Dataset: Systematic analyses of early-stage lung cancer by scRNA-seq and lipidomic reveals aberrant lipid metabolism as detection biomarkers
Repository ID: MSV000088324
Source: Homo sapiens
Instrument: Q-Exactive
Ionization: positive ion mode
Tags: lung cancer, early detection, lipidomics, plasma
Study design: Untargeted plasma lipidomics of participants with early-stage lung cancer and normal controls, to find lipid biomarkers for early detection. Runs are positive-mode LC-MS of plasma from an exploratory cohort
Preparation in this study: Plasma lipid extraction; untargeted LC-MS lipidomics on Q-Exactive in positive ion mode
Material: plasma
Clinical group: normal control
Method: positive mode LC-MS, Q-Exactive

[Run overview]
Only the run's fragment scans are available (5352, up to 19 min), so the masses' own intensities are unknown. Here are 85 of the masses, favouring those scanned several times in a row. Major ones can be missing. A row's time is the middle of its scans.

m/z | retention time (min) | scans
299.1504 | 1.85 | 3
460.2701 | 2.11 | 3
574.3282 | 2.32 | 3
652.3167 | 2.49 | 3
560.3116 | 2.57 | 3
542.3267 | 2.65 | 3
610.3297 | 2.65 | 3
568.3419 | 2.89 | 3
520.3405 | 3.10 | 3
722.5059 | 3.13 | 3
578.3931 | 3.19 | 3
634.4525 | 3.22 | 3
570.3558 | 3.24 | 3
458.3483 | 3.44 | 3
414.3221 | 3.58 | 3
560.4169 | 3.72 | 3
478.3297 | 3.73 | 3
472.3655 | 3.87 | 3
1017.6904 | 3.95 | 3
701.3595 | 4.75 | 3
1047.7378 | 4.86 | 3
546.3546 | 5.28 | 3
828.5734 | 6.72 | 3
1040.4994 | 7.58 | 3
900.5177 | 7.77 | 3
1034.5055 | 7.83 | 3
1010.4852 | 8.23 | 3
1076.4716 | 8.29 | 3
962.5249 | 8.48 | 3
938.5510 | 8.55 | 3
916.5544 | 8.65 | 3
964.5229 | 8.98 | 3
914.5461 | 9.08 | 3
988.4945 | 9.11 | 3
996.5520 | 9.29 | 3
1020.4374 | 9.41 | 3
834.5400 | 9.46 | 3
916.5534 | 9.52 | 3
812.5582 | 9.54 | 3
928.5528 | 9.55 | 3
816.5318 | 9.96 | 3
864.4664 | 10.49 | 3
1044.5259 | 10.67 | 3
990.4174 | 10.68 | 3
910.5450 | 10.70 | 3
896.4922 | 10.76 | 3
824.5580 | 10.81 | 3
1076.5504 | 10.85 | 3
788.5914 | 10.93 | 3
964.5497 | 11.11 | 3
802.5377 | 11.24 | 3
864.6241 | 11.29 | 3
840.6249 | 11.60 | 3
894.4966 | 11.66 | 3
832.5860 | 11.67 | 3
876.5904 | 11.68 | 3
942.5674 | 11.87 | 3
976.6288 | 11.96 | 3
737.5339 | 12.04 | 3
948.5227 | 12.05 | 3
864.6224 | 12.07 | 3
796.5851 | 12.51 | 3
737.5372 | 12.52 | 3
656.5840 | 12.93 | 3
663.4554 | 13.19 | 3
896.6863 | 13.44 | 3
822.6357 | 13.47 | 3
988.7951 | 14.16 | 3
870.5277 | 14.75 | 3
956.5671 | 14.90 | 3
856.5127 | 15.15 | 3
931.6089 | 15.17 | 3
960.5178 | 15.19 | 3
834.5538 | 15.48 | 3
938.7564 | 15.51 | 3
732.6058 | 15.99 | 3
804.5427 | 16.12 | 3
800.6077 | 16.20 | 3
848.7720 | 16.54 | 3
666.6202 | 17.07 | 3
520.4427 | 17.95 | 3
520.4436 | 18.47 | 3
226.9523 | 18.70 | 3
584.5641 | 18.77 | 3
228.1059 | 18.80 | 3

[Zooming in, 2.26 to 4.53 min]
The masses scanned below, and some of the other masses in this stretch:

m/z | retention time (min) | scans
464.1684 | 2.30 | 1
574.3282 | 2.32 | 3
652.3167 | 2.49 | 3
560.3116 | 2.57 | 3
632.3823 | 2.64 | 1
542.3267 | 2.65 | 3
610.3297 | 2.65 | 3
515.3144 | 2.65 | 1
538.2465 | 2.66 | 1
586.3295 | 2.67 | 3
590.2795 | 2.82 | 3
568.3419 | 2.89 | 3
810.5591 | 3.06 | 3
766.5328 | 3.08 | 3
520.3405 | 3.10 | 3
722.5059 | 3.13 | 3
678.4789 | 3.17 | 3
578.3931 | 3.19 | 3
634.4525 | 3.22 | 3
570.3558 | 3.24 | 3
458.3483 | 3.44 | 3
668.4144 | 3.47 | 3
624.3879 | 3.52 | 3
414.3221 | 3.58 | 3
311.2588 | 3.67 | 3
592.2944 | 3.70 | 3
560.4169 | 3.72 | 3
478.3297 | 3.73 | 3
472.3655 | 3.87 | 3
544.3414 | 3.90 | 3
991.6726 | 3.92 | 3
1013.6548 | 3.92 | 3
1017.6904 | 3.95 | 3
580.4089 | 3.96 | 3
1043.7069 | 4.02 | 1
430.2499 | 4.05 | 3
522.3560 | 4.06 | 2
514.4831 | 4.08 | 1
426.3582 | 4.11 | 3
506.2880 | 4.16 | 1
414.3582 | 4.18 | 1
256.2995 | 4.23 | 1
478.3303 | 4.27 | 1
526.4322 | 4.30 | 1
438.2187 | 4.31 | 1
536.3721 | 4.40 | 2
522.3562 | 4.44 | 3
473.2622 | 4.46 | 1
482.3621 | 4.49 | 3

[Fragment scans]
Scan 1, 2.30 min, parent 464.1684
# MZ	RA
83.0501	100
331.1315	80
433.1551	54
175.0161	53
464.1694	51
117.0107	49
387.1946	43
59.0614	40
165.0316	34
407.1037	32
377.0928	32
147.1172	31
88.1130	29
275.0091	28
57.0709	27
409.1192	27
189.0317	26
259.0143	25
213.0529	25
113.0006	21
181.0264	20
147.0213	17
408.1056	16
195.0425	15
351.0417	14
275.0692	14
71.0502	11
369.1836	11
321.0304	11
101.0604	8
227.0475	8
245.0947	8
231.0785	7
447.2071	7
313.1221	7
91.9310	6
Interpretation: Neutral losses: C4H8 to 408.1056. Fragments with one fitting formula: 88.1130 C5H14N+, 59.0614 C2H7N2+, 57.0709 C4H9+. Formula: undetermined. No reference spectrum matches.

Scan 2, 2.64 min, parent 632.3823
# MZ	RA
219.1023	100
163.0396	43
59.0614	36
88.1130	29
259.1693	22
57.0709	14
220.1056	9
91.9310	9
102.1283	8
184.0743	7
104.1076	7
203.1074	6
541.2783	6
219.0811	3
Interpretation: Fragments with one fitting formula: 104.1076 C5H14NO+, 102.1283 C6H16N+, 88.1130 C5H14N+, 59.0614 C2H7N2+, 57.0709 C4H9+. Formula: undetermined. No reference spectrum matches.

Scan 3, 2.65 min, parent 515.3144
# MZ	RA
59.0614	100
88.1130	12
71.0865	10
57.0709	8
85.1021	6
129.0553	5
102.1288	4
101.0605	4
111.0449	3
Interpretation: Tentative composition C29H48KO5+. This ion alone may not settle the call. Much of the strong signal is not assigned to this ion.

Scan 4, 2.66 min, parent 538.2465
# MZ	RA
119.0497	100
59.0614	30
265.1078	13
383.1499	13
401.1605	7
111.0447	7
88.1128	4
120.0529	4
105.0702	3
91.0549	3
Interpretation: Tentative composition C30H36NO8+.
Peak formulas, by exact mass: 111.0447 C6H7O2+ | 119.0497 C8H7O+ | 265.1078 C14H17O5+ | 383.1499 C22H23O6+ | 401.1605 C22H25O7+

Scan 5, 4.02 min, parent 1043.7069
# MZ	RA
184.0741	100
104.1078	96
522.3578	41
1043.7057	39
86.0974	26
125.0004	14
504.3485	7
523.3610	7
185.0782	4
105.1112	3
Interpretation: The ion is C52H105N2O14P2+. Class: Glycerophospholipids.
Peak formulas, by exact mass: 86.0974 C5H12N+ | 104.1078 C5H14NO+ | 1043.7057 precursor

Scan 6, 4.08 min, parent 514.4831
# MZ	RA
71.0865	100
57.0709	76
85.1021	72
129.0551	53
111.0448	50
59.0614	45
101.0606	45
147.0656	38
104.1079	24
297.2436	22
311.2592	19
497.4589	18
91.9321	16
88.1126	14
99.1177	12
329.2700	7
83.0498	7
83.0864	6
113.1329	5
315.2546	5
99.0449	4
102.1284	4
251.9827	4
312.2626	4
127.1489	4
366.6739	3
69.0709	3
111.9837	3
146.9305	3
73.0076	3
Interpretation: The ion is C31H64NO4+. Class: Fatty Acyls.
Peak formulas, by exact mass: 57.0709 C4H9+ | 71.0865 C5H11+ | 83.0498 C5H7O+ | 83.0864 C6H11+ | 85.1021 C6H13+ | 99.0449 C5H7O2+ | 99.1177 C7H15+ | 101.0606 C5H9O2+ | 111.0448 C6H7O2+ | 113.1329 C8H17+ | 129.0551 C6H9O3+ | 147.0656 C6H11O4+ | 315.2546 C18H35O4+ | 329.2700 C19H37O4+ | 497.4589 C31H61O4+

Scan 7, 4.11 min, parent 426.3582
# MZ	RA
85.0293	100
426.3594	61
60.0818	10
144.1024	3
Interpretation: The ion is C25H48NO4+. Class: Fatty Acyls.
Peak formulas, by exact mass: 60.0818 C3H10N+ | 85.0293 C4H5O2+ | 426.3594 precursor

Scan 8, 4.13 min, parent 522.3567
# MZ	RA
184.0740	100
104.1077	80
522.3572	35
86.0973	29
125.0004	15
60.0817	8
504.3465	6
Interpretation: lysophosphatidylcholine; LPC 18:1; C26H52NO7P; [M+H]+.
Peak formulas, by exact mass: 60.0817 C3H10N+ | 86.0973 C5H12N+ | 104.1077 C5H14NO+ | 125.0004 C2H6O4P+ | 504.3465 C26H51NO6P+ | 522.3572 precursor

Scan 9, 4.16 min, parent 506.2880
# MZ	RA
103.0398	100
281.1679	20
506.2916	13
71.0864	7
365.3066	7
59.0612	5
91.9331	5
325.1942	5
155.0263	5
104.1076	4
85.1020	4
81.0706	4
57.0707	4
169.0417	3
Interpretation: Ion C25H45ClNO7+, likely [M+NH4]+ of C25H41ClO7; structure open. Class: Benzene and substituted derivatives.
Structure candidates for C25H41ClO7 [M+NH4]+, most likely first: CCCCCCCCCc1ccc(OCCOCCOCCOCCOCC(=O)O)c(Cl)c1 (in silico) 0.13 | other 0.87
Peak formulas, by exact mass: 71.0864 C5H11+ | 103.0398 C4H7O3+ | 155.0263 C8H8ClO+ | 281.1679 C17H26ClO+ | 325.1942 C19H30ClO2+ | 365.3066 C23H41O3+ | 506.2916 precursor

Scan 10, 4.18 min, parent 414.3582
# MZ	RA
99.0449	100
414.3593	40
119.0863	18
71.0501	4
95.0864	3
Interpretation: The ion is C24H48NO4+.
Peak formulas, by exact mass: 71.0501 C4H7O+ | 99.0449 C5H7O2+ | 119.0863 C9H11+ | 414.3593 precursor

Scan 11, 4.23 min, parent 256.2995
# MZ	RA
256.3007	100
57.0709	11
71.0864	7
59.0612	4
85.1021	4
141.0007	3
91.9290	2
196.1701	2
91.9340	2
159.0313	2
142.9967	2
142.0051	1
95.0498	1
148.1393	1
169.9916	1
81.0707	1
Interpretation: The ion is C17H38N+. Class: Organonitrogen compounds.
Peak formulas, by exact mass: 57.0709 C4H9+ | 71.0864 C5H11+ | 85.1021 C6H13+ | 256.3007 precursor

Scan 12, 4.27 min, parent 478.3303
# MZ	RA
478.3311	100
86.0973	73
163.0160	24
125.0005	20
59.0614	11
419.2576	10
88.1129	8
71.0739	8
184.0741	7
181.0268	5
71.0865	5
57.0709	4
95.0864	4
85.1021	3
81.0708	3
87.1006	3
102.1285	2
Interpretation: Lipid LPC 16:0 (C24H50NO7P, [M+H-H2O]+); chains and positions are not fixed.
Peak formulas, by exact mass: 57.0709 C4H9+ | 71.0865 C5H11+ | 85.1021 C6H13+ | 86.0973 C5H12N+ | 88.1129 C5H14N+ | 95.0864 C7H11+ | 125.0005 C2H6O4P+ | 163.0160 C5H8O4P+ | 181.0268 C5H10O5P+ | 419.2576 C21H40O6P+ | 478.3311 precursor

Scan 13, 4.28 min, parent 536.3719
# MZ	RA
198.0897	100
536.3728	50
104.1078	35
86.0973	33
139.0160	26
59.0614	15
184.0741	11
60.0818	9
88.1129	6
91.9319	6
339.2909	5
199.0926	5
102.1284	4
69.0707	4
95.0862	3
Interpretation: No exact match. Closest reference: LPC 18:1 ([M]+ 522.3554), shifted by +14.0157 (+CH2). Ion formula C27H55NO7P+. Probably one more CH2 (methylated form or homolog); the site is not known. The link is tentative.
Peak formulas, by exact mass: 60.0818 C3H10N+ | 69.0707 C5H9+ | 86.0973 C5H12N+ | 95.0862 C7H11+ | 104.1078 C5H14NO+ | 139.0160 C3H8O4P+ | 198.0897 C6H17NO4P+ | 339.2909 C21H39O3+ | 536.3728 precursor

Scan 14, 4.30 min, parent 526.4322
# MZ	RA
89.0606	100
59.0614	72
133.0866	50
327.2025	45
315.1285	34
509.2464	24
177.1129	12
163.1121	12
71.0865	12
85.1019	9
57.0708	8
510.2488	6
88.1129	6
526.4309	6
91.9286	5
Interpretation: Ion C27H60NO8+, likely [M+NH4]+ of C27H56O8; structure open. Class: Organooxygen compounds.
Structure candidates for C27H56O8 [M+NH4]+, most likely first: CCCCCCCCCCCCCOCCOCCOCCOCCOCCOCCOCCO 0.14 | CCCCCCCCCCCC(C)OCCOCCOCCOCCOCCOCCOCCO (in silico) 0.05 | other 0.81
Peak formulas, by exact mass: 57.0708 C4H9+ | 71.0865 C5H11+ | 85.1019 C6H13+ | 163.1121 C11H15O+ | 327.2025 C14H31O8+ | 526.4309 precursor

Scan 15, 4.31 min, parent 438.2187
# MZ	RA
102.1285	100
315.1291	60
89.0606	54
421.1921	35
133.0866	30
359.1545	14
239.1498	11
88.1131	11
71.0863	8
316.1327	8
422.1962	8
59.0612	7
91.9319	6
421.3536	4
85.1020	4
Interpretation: The ion is C21H38Cl2NO4+. Class: Benzene and substituted derivatives.
Peak formulas, by exact mass: 71.0863 C5H11+ | 359.1545 C19H29Cl2O2+ | 421.1921 C21H35Cl2O4+

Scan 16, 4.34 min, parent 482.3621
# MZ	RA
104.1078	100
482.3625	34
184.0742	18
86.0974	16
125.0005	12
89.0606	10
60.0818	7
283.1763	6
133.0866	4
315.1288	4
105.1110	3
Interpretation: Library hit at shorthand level: LPC O-16:0 | C24H52NO6P | [M+H]+. Compound class: ether lysophosphatidylcholine.
Peak formulas, by exact mass: 60.0818 C3H10N+ | 86.0974 C5H12N+ | 104.1078 C5H14NO+ | 125.0005 C2H6O4P+ | 482.3625 precursor

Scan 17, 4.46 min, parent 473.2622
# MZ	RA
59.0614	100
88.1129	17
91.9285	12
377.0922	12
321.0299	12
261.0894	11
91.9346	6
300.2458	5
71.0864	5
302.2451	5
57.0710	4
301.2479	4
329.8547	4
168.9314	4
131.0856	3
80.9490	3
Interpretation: Tentative composition C22H43NaO7P+. This ion alone may not settle the call. Much of the strong signal is not assigned to this ion.

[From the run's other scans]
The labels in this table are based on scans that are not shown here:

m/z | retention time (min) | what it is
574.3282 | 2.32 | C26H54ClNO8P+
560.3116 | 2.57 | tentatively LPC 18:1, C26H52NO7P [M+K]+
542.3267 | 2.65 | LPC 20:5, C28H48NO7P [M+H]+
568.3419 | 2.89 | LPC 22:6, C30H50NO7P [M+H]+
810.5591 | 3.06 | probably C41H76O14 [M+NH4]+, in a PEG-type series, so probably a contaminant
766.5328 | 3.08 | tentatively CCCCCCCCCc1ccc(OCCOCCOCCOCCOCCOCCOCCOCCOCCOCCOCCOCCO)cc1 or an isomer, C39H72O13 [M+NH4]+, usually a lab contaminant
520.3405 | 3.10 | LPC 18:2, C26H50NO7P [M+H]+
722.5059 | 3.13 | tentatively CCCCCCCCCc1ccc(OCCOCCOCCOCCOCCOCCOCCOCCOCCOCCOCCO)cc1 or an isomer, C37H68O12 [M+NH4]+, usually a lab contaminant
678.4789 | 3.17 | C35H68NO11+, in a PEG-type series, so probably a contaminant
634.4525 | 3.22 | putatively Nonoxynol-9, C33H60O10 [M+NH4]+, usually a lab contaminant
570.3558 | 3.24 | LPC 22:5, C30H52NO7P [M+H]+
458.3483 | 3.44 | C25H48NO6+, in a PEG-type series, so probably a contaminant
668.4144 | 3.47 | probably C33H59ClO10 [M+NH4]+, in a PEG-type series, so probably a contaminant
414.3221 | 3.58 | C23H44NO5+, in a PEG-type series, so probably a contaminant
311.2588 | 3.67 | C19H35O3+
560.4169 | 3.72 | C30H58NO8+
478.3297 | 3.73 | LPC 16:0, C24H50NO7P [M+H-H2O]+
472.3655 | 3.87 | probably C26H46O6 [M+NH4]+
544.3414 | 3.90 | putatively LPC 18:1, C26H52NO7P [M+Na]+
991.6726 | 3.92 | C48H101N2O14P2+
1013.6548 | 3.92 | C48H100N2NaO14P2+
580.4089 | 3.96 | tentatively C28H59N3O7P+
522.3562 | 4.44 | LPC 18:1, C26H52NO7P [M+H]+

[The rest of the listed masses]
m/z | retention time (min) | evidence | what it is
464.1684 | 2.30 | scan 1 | unknown
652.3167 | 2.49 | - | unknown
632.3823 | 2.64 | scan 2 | unknown
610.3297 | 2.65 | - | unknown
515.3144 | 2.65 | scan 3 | tentatively C29H48KO5+ (the spectrum may be mixed)
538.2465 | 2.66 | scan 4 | tentatively C30H36NO8+
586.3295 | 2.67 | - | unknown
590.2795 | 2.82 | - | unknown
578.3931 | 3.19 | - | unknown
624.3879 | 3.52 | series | likely a PEG-type polymer or detergent, one of a series 44.026 Da apart in neutral mass
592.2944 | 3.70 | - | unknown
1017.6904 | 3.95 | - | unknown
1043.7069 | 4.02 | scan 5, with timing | probably [2M+H]+ of the molecule that gives 522.3560 (LPC 18:1)
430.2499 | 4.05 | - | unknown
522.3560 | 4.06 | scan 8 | LPC 18:1, C26H52NO7P [M+H]+
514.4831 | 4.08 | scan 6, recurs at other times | C31H64NO4+ (perhaps background, or a peak's tail)
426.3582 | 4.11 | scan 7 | C25H48NO4+
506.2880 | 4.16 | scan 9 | probably C25H41ClO7 [M+NH4]+
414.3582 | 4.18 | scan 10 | C24H48NO4+
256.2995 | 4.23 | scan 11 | C17H38N+
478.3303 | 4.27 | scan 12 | LPC 16:0, C24H50NO7P [M+H-H2O]+
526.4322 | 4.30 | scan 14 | probably C27H56O8 [M+NH4]+
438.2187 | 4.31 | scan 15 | C21H38Cl2NO4+
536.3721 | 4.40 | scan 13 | C27H55NO7P+
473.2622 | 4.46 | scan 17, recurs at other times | tentatively C22H43NaO7P+ (the spectrum may be mixed) (perhaps background, or a peak's tail)
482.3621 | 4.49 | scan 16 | putatively LPC O-16:0, C24H52NO6P [M+H]+

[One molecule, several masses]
- At 4.06 min, 2 masses probably come from one molecule, LPC 18:1 (C26H52NO7P): 522.3560 [M+H]+ and 1043.7069 [2M+H]+.